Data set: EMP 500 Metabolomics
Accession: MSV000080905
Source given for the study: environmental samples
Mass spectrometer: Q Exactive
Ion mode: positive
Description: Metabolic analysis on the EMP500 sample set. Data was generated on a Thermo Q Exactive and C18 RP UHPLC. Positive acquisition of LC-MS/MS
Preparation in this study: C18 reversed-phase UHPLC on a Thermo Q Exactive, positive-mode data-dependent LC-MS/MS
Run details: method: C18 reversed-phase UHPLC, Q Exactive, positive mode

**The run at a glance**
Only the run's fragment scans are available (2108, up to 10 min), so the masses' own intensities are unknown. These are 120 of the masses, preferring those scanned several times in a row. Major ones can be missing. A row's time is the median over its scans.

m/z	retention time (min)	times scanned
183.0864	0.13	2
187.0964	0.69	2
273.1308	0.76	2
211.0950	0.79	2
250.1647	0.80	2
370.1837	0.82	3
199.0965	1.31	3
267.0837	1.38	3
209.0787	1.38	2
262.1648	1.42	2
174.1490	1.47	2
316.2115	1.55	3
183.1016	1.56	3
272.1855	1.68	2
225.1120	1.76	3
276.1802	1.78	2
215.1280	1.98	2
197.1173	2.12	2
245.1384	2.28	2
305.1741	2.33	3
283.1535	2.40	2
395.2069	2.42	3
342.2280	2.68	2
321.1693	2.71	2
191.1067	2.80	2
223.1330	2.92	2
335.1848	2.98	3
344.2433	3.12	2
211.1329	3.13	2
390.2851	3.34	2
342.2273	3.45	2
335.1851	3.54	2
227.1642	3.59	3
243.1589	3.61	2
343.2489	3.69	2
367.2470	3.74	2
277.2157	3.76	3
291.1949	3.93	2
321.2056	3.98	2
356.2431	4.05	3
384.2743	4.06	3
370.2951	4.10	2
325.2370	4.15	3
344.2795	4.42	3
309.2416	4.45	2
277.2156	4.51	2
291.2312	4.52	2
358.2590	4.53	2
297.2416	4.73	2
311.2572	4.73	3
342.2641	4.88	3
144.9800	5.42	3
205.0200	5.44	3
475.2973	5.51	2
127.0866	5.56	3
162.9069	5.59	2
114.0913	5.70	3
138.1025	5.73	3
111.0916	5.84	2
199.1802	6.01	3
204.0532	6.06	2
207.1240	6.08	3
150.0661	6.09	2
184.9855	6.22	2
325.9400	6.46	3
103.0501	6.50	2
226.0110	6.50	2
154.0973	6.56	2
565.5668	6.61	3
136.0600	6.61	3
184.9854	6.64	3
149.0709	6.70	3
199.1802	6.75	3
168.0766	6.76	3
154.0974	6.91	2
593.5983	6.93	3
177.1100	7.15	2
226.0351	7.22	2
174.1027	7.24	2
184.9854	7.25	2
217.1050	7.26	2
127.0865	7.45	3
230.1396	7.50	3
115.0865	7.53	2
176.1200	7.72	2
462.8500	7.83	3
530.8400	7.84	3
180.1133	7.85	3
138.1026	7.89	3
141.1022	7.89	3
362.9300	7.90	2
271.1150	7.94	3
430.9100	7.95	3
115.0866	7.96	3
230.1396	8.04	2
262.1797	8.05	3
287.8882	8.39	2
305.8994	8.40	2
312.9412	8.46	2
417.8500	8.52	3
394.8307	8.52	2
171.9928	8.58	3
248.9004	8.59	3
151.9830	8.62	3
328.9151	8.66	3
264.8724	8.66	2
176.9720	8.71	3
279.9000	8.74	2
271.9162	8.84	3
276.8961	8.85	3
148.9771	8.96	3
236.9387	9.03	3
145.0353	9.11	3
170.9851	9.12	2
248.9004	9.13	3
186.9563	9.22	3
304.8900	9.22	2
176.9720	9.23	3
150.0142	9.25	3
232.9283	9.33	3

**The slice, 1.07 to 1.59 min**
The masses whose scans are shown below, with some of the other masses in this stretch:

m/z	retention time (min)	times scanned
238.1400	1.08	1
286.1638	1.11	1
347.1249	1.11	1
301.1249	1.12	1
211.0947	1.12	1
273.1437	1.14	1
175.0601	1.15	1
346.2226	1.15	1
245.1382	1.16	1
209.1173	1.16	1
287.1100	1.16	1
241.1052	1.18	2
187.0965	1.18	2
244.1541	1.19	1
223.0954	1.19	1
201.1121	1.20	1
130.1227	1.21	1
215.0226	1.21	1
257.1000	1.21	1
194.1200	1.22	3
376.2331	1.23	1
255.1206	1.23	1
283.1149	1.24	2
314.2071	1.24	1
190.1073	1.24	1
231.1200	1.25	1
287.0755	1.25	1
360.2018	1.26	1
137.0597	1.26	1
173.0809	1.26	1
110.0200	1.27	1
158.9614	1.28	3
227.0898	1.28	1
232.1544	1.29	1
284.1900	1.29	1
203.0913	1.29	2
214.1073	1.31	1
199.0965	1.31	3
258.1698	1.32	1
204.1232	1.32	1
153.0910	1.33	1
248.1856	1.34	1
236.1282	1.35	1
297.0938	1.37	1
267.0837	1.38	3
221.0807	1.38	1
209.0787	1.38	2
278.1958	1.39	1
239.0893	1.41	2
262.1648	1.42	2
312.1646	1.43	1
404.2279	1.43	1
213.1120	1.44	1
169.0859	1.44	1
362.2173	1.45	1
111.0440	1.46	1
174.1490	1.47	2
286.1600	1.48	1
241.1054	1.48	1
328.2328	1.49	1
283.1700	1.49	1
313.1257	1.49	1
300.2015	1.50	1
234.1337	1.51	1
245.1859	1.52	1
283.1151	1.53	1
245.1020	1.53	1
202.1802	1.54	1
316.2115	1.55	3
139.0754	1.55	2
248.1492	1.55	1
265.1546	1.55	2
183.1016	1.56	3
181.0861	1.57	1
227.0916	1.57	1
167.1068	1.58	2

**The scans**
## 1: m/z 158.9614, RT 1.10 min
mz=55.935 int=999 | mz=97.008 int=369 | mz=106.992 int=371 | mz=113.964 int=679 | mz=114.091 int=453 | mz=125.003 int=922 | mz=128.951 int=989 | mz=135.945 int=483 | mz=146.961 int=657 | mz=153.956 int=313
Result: Likely salt cluster ion. (p = 0.80)

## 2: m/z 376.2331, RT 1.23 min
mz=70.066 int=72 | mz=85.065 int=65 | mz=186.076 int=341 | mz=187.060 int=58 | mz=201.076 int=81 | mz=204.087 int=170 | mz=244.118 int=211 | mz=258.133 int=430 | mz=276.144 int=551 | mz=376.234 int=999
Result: Formula candidates: C18H34NO7+ 0.72. Under C18H34NO7+: assigned ions: 276.144 C12H22NO6+, 258.133 C12H20NO5+, 244.118 C11H18NO5+, 204.087 C8H14NO5+, 201.076 C9H13O5+, 187.060 C8H11O5+, 186.076 C8H12NO4+, 85.065 C5H9O+.

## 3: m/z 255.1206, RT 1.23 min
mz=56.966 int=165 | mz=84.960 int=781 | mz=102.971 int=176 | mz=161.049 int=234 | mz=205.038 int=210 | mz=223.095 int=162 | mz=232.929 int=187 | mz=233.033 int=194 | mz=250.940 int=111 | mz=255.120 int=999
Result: Best ion formula, uncertain: C11H20NaO5+. The call may need more than this one scan. Some main peaks are unassigned, so the spectrum may be mixed.

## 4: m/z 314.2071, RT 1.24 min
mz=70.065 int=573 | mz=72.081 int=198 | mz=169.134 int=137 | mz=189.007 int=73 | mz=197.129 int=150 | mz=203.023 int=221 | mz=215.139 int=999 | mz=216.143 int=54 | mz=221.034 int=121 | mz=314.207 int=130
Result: Likely formula C15H27N3O4 ([M+H]+, ion C15H28N3O4+). (p = 0.95).
Peak assignments: m/z 70.065 C4H8N+ | m/z 72.081 C4H10N+ | m/z 169.134 C9H17N2O+ | m/z 197.129 C10H17N2O2+ | m/z 215.139 C10H19N2O3+ loss of C5H9NO | m/z 314.207 C15H28N3O4+ precursor
Candidates for C15H27N3O4 [M+H]+, with the chance of each: 0.22 Val-Pro-Val, CC(C)C(N)C(=O)N1CCCC1C(=O)NC(C(=O)O)C(C)C | 0.08 Pro-Val-Val, CC(C)C(NC(=O)C(NC(=O)C1CCCN1)C(C)C)C(=O)O | 0.06 Val-Val-Pro, CC(C)C(N)C(=O)NC(C(=O)N1CCCC1C(=O)O)C(C)C | 0.64 none of these

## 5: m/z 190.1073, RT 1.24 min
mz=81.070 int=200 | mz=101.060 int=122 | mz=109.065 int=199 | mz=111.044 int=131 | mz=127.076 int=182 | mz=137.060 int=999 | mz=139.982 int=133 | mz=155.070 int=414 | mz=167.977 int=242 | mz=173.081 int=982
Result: The ion is C8H16NO4+. (p = 1.00).
Peak assignments: m/z 81.070 C6H9+ | m/z 101.060 C5H9O2+ loss of C3H7NO2 | m/z 109.065 C7H9O+ | m/z 111.044 C6H7O2+ | m/z 127.076 C7H11O2+ loss of CH5NO2 | m/z 137.060 C8H9O2+ loss of 2 H2O + NH3 | m/z 155.070 C8H11O3+ loss of H2O + NH3 | m/z 173.081 C8H13O4+ loss of NH3

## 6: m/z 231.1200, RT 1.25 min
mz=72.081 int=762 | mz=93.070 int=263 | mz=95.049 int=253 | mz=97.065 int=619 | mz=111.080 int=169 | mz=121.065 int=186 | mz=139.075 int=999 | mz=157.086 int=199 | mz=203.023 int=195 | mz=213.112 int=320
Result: Best ion formula, uncertain: C9H20NaO5+. This ion alone may not settle the call. (p = 0.59).
Peak assignments: m/z 93.070 C7H9+ | m/z 95.049 C6H7O+ | m/z 97.065 C6H9O+ | m/z 111.080 C7H11O+ | m/z 121.065 C8H9O+ | m/z 139.075 C8H11O2+ | m/z 157.086 C8H13O3+

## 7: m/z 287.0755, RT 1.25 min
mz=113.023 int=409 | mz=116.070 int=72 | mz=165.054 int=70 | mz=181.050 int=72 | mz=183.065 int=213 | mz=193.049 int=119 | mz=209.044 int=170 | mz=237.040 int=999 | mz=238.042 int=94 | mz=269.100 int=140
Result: Best ion formula, uncertain: C12H15O8+. (p = 0.88).
Peak assignments: m/z 113.023 C5H5O3+ | m/z 165.054 C9H9O3+ | m/z 181.050 C9H9O4+ | m/z 183.065 C9H11O4+ | m/z 193.049 C10H9O4+ loss of C2H6O4 | m/z 209.044 C10H9O5+ loss of C2H6O3 | m/z 237.040 C11H9O6+

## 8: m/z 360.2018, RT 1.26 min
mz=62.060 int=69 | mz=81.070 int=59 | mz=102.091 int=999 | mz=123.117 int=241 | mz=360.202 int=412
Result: Likely formula C17H29NO7 ([M+H]+, ion C17H30NO7+). (p = 0.92).
Peak assignments: m/z 62.060 C2H8NO+ | m/z 81.070 C6H9+ | m/z 102.091 C5H12NO+ | m/z 123.117 C9H15+ | m/z 360.202 C17H30NO7+ precursor
Candidates for C17H29NO7 [M+H]+, with the chance of each: 0.13 CC1(C)CC(OC(=O)CC(CC(=O)O)C(=O)O)CC(C)(C)N1CCO (in silico) | 0.87 none of these

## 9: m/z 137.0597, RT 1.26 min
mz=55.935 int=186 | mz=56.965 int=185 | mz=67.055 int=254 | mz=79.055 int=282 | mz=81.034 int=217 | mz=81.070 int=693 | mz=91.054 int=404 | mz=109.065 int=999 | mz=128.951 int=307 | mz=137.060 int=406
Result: The ion is C8H9O2+. (p = 1.00).
Peak assignments: m/z 67.055 C5H7+ loss of C3H2O2 | m/z 79.055 C6H7+ loss of C2H2O2 | m/z 81.034 C5H5O+ loss of C3H4O | m/z 81.070 C6H9+ loss of C2O2 | m/z 91.054 C7H7+ loss of CH2O2 | m/z 109.065 C7H9O+ loss of CO | m/z 137.060 C8H9O2+ precursor

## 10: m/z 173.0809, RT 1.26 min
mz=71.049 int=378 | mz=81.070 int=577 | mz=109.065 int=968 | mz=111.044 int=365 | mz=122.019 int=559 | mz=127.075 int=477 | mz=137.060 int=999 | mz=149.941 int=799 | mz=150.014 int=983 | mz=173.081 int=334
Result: Likely formula C8H12O4 ([M+H]+, ion C8H13O4+). A better scan would help confirm this. (p = 0.76).
Peak assignments: m/z 71.049 C4H7O+ | m/z 81.070 C6H9+ loss of C2H4O4 | m/z 109.065 C7H9O+ loss of CH2O2 + H2O | m/z 111.044 C6H7O2+ loss of C2H6O2 | m/z 127.075 C7H11O2+ loss of CH2O2 | m/z 137.060 C8H9O2+ loss of 2 H2O | m/z 173.081 C8H13O4+ precursor

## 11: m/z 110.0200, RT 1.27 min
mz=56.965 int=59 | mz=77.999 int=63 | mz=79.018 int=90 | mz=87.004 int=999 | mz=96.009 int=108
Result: Likely inorganic or metal-containing ion. A better scan would help confirm this. (p = 0.89)

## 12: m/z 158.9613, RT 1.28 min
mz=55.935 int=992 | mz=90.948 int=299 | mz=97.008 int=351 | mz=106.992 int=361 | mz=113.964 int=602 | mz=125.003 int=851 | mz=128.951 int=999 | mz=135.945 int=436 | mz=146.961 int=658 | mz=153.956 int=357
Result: Likely salt cluster ion. (p = 0.80)

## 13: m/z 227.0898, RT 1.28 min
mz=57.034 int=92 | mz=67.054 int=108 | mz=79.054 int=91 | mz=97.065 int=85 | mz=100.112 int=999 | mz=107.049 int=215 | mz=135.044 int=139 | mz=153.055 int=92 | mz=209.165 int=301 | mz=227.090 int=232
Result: Best ion formula, uncertain: C11H15O5+. A better scan would help confirm this. Some main peaks are unassigned, so the spectrum may be mixed.

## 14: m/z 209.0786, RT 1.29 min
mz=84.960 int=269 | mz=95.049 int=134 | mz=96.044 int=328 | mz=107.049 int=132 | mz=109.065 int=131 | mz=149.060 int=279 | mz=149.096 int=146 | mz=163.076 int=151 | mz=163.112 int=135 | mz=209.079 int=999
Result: Best ion formula, uncertain: C9H14NaO4+. This ion alone may not settle the call. (p = 0.86).
Peak assignments: m/z 95.049 C6H7O+ | m/z 107.049 C7H7O+ | m/z 109.065 C7H9O+ | m/z 149.060 C9H9O2+ | m/z 209.079 C9H14NaO4+ precursor

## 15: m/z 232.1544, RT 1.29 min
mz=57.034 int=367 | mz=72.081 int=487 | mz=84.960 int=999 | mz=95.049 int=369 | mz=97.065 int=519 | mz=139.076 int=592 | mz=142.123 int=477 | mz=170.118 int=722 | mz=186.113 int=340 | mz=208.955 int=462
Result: Best ion formula, uncertain: C11H22NO4+. (p = 0.61).
Peak assignments: m/z 57.034 C3H5O+ | m/z 72.081 C4H10N+ | m/z 95.049 C6H7O+ | m/z 97.065 C6H9O+ | m/z 139.076 C8H11O2+ | m/z 142.123 C8H16NO+ loss of C3H6O3 | m/z 170.118 C9H16NO2+ loss of C2H6O2 | m/z 186.113 C9H16NO3+ loss of C2H6O

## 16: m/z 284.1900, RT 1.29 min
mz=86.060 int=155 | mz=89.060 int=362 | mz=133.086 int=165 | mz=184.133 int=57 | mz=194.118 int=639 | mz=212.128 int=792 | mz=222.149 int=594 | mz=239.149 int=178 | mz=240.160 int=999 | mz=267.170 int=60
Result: Not annotated.

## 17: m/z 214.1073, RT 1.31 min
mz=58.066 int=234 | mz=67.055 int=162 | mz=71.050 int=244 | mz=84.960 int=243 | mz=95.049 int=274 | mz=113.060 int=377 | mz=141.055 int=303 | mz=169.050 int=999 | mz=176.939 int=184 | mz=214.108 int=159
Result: The ion is C10H16NO4+. (p = 0.90).
Peak assignments: m/z 58.066 C3H8N+ | m/z 67.055 C5H7+ | m/z 71.050 C4H7O+ | m/z 95.049 C6H7O+ | m/z 113.060 C6H9O2+ | m/z 141.055 C7H9O3+ loss of C3H7NO | m/z 169.050 C8H9O4+ loss of C2H7N | m/z 214.108 C10H16NO4+ precursor

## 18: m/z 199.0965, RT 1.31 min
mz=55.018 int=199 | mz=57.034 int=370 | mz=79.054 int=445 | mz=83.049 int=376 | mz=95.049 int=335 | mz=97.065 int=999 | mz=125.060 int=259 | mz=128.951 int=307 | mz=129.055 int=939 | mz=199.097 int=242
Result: Likely formula C10H14O4 ([M+H]+, ion C10H15O4+). (p = 0.81).
Peak assignments: m/z 55.018 C3H3O+ | m/z 57.034 C3H5O+ | m/z 79.054 C6H7+ | m/z 83.049 C5H7O+ | m/z 95.049 C6H7O+ | m/z 97.065 C6H9O+ | m/z 125.060 C7H9O2+ loss of C3H6O2 | m/z 129.055 C6H9O3+ loss of C4H6O | m/z 199.097 C10H15O4+ precursor

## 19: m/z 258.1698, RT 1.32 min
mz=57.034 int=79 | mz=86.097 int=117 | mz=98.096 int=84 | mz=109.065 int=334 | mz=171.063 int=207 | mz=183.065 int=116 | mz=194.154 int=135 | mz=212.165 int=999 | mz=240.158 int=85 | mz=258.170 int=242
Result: Likely formula C13H23NO4 ([M+H]+, ion C13H24NO4+). (p = 0.96).
Peak assignments: m/z 57.034 C3H5O+ | m/z 86.097 C5H12N+ | m/z 98.096 C6H12N+ | m/z 109.065 C7H9O+ | m/z 194.154 C12H20NO+ loss of CH2O2 + H2O | m/z 212.165 C12H22NO2+ loss of CH2O2 | m/z 240.158 C13H22NO3+ loss of H2O | m/z 258.170 C13H24NO4+ precursor

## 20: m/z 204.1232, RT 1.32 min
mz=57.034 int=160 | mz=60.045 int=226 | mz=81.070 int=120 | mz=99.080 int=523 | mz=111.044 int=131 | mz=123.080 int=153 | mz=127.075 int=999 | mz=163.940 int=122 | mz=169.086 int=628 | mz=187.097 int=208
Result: The ion is C9H18NO4+. (p = 0.98).
Peak assignments: m/z 57.034 C3H5O+ | m/z 81.070 C6H9+ | m/z 99.080 C6H11O+ | m/z 111.044 C6H7O2+ | m/z 123.080 C8H11O+ | m/z 127.075 C7H11O2+ loss of C2H7NO2 | m/z 169.086 C9H13O3+ loss of H2O + NH3 | m/z 187.097 C9H15O4+ loss of NH3

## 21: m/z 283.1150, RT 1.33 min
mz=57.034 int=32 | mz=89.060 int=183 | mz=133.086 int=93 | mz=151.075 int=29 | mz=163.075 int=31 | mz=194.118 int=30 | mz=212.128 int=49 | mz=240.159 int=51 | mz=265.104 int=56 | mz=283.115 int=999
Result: Best ion formula, uncertain: C12H20NaO6+. (p = 0.83).
Peak assignments: m/z 57.034 C3H5O+ | m/z 89.060 C4H9O2+ | m/z 133.086 C6H13O3+ | m/z 151.075 C9H11O2+ | m/z 163.075 C10H11O2+ | m/z 265.104 C12H18NaO5+ loss of H2O | m/z 283.115 C12H20NaO6+ precursor

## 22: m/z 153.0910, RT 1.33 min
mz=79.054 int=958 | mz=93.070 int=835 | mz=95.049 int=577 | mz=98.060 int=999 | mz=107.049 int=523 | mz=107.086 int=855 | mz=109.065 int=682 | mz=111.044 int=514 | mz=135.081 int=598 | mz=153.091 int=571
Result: The ion is C9H13O2+. (p = 1.00).
Peak assignments: m/z 79.054 C6H7+ loss of C3H6O2 | m/z 93.070 C7H9+ loss of C2H4O2 | m/z 95.049 C6H7O+ loss of C3H6O | m/z 107.049 C7H7O+ loss of C2H6O | m/z 107.086 C8H11+ loss of CH2O2 | m/z 109.065 C7H9O+ loss of C2H4O | m/z 111.044 C6H7O2+ loss of C3H6 | m/z 135.081 C9H11O+ loss of H2O | m/z 153.091 C9H13O2+ precursor
Candidates for C9H12O2 [M+H]+, with the chance of each: 0.08 2-Propenyl 2,4-hexadienoate, C=CCOC(=O)C=CC=CC | 0.04 [(2Z,4Z)-hepta-2,4,6-trienyl] acetate, C=CC=CC=CCOC(C)=O | 0.88 none of these

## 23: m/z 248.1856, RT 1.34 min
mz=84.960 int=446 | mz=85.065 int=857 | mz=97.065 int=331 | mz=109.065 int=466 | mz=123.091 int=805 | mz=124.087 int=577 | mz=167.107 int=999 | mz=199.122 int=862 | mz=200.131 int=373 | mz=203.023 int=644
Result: Best ion formula, uncertain: C12H26NO4+. (p = 0.59).
Peak assignments: m/z 85.065 C5H9O+ | m/z 97.065 C6H9O+ | m/z 109.065 C7H9O+ | m/z 167.107 C10H15O2+

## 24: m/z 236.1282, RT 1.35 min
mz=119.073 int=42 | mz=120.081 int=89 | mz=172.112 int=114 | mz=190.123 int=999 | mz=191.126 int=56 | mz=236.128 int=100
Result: Likely formula C13H17NO3 ([M+H]+, ion C13H18NO3+). (p = 0.98).
Peak assignments: m/z 120.081 C8H10N+ | m/z 172.112 C12H14N+ loss of CH2O2 + H2O | m/z 190.123 C12H16NO+ loss of CH2O2 | m/z 236.128 C13H18NO3+ precursor
Candidates for C13H17NO3 [M+H]+, with the chance of each: 0.19 CC(=O)C(C)NC(Cc1ccccc1)C(=O)O (in silico) | 0.81 none of these

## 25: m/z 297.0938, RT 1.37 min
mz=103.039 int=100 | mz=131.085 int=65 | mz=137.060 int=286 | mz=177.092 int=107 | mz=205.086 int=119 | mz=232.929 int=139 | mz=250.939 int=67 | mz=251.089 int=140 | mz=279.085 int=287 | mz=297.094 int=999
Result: Best ion formula, uncertain: C12H18NaO7+. (p = 0.59).
Peak assignments: m/z 103.039 C4H7O3+ | m/z 131.085 C10H11+ | m/z 137.060 C8H9O2+ | m/z 177.092 C11H13O2+ | m/z 205.086 C12H13O3+ | m/z 251.089 C11H16NaO5+ loss of CH2O2 | m/z 279.085 C12H16NaO6+ loss of H2O | m/z 297.094 C12H18NaO7+ precursor

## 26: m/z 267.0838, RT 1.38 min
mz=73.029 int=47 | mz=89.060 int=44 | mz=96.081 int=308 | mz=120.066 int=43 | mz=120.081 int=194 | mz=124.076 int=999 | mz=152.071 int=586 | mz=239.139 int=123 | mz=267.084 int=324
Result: Fragments with one fitting formula: 120.081 C8H10N+, 96.081 C6H10N+. Often a marker: 120.081 (phenylalanine immonium); isomers are possible.

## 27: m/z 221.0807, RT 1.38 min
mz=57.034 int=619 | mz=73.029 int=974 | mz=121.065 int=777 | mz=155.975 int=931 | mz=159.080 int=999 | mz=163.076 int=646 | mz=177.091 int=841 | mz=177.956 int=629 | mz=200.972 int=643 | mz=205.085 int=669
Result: The ion is C12H13O4+. (p = 0.98).
Peak assignments: m/z 57.034 C3H5O+ | m/z 73.029 C3H5O2+ | m/z 121.065 C8H9O+ | m/z 159.080 C11H11O+ loss of CH2O3 | m/z 163.076 C10H11O2+ loss of C2H2O2 | m/z 177.091 C11H13O2+ loss of CO2

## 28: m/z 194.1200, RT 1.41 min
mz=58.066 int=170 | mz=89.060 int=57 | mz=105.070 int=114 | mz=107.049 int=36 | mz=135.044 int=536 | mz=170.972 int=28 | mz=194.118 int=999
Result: Likely formula C11H15NO2 ([M+H]+, ion C11H16NO2+). (p = 0.80).
Peak assignments: m/z 58.066 C3H8N+ | m/z 105.070 C8H9+ loss of C3H7NO2 | m/z 107.049 C7H7O+ loss of C4H9NO | m/z 135.044 C8H7O2+ loss of C3H9N | m/z 194.118 C11H16NO2+ precursor
Candidates for C11H15NO2 [M+H]+, with the chance of each: 0.20 Butyl 4-aminobenzoate, CCCCOC(=O)c1ccc(N)cc1 | 0.04 pentyl pyridine-4-carboxylate, CCCCCOC(=O)c1ccncc1 | 0.76 none of these

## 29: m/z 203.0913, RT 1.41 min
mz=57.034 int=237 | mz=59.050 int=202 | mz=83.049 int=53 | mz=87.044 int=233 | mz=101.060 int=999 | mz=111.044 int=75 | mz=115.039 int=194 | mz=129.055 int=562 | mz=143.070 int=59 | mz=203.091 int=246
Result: The ion is C9H15O5+. (p = 1.00).
Peak assignments: m/z 57.034 C3H5O+ | m/z 59.050 C3H7O+ | m/z 83.049 C5H7O+ | m/z 87.044 C4H7O2+ | m/z 101.060 C5H9O2+ | m/z 111.044 C6H7O2+ loss of C3H8O3 | m/z 115.039 C5H7O3+ loss of C4H8O2 | m/z 129.055 C6H9O3+ loss of C3H6O2 | m/z 143.070 C7H11O3+ loss of C2H4O2 | m/z 203.091 C9H15O5+ precursor

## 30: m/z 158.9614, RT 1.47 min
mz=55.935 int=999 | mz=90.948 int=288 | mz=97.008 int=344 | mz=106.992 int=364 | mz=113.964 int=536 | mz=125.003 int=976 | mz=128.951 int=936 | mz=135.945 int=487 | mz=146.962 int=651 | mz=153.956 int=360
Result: Likely salt cluster ion. (p = 0.80)

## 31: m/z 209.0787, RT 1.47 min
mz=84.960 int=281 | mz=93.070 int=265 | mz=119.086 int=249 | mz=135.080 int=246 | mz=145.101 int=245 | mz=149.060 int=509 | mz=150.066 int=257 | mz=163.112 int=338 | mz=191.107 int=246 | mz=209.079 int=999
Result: Likely formula C9H14O4 ([M+Na]+, ion C9H14NaO4+). This ion alone may not settle the call. (p = 0.74).
Peak assignments: m/z 93.070 C7H9+ | m/z 135.080 C9H11O+ | m/z 149.060 C9H9O2+ | m/z 209.079 C9H14NaO4+ precursor

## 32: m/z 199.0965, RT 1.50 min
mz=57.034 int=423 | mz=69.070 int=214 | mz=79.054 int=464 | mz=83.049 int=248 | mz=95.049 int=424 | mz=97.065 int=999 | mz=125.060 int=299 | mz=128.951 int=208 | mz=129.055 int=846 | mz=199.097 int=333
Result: The ion is C10H15O4+. (p = 1.00).
Peak assignments: m/z 57.034 C3H5O+ | m/z 69.070 C5H9+ | m/z 79.054 C6H7+ | m/z 83.049 C5H7O+ | m/z 95.049 C6H7O+ | m/z 97.065 C6H9O+ | m/z 125.060 C7H9O2+ loss of C3H6O2 | m/z 129.055 C6H9O3+ loss of C4H6O | m/z 199.097 C10H15O4+ precursor

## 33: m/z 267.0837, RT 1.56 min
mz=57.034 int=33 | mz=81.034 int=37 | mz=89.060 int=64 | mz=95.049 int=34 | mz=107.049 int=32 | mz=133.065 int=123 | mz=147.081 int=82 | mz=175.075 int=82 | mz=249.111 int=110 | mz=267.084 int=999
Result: Best ion formula, uncertain: C11H16NaO6+. (p = 0.57).
Peak assignments: m/z 57.034 C3H5O+ | m/z 81.034 C5H5O+ | m/z 89.060 C4H9O2+ | m/z 95.049 C6H7O+ | m/z 107.049 C7H7O+ | m/z 133.065 C9H9O+ | m/z 147.081 C10H11O+ | m/z 175.075 C11H11O2+ | m/z 267.084 C11H16NaO6+ precursor

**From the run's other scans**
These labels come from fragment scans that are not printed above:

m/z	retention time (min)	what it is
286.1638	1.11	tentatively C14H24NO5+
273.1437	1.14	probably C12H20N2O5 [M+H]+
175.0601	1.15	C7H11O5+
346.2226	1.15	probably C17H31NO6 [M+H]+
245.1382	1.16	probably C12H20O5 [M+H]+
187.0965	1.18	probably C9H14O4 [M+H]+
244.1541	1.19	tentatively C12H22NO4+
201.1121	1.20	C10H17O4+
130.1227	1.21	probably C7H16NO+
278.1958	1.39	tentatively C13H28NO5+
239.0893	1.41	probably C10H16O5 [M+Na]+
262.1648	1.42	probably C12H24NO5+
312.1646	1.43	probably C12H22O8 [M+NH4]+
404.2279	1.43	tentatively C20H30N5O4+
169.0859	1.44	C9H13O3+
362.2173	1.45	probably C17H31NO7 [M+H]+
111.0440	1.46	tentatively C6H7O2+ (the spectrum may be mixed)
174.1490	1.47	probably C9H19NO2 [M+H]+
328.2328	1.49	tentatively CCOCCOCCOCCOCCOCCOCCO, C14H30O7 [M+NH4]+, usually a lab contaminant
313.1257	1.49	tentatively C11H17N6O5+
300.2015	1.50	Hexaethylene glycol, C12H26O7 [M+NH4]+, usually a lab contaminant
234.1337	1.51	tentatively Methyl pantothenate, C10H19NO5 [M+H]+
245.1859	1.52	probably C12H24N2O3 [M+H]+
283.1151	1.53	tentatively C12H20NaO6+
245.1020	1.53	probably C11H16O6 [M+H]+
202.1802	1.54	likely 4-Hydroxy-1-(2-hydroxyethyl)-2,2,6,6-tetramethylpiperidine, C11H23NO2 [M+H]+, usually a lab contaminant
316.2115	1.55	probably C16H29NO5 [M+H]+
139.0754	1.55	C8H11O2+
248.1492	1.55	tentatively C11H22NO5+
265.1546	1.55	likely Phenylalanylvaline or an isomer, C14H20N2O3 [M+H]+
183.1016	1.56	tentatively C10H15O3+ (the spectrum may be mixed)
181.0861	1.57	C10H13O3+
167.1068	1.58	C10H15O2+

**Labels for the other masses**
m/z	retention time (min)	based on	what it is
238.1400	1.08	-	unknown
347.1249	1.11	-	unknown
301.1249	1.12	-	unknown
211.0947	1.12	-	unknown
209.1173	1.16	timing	probably [M+H-2H2O]+ of the molecule that gives 245.1382 (C12H20O5)
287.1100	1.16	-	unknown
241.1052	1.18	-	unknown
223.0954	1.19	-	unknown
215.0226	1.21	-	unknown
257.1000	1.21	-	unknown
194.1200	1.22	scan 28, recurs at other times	probably C11H15NO2 [M+H]+ (perhaps background, or a peak's tail)
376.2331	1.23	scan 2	unknown
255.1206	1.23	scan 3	tentatively C11H20NaO5+ (the spectrum may be mixed)
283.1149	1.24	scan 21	tentatively C12H20NaO6+
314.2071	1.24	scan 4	probably C15H27N3O4 [M+H]+
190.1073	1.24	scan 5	C8H16NO4+
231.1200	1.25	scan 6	tentatively C9H20NaO5+
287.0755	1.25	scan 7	tentatively C12H15O8+
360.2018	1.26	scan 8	probably C17H29NO7 [M+H]+
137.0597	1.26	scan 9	C8H9O2+
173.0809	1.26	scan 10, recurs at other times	probably C8H12O4 [M+H]+ (perhaps background, or a peak's tail)
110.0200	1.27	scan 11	probably an inorganic or metal-containing ion
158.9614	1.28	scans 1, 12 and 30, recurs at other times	probably a salt cluster ion (perhaps background, or a peak's tail)
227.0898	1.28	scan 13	tentatively C11H15O5+ (the spectrum may be mixed)
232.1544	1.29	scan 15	tentatively C11H22NO4+
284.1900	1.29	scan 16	unknown
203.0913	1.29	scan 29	C9H15O5+
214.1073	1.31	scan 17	C10H16NO4+
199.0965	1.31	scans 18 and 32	probably C10H14O4 [M+H]+
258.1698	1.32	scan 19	probably C13H23NO4 [M+H]+
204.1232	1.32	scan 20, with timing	probably [M+NH4]+ of the molecule that gives 209.0787 (C9H14O4)
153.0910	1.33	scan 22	C9H13O2+
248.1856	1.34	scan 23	tentatively C12H26NO4+
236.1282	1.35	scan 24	probably C13H17NO3 [M+H]+
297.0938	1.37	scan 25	tentatively C12H18NaO7+
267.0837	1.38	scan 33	tentatively C11H16NaO6+
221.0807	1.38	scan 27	C12H13O4+
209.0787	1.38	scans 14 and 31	probably C9H14O4 [M+Na]+
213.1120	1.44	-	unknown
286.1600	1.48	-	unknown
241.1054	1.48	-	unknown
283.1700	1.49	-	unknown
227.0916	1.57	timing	probably [M+H-H2O]+ of the molecule that gives 245.1020 (C11H16O6)

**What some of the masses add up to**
- At 1.16 min, 2 masses probably come from one molecule, C12H20O5: 245.1382 [M+H]+ and 209.1173 [M+H-2H2O]+.
- At 1.38 min, 2 masses probably come from one molecule, C9H14O4: 209.0787 [M+Na]+ and 204.1232 [M+NH4]+.
- At 1.53 min, 2 masses probably come from one molecule, C11H16O6: 245.1020 [M+H]+ and 227.0916 [M+H-H2O]+.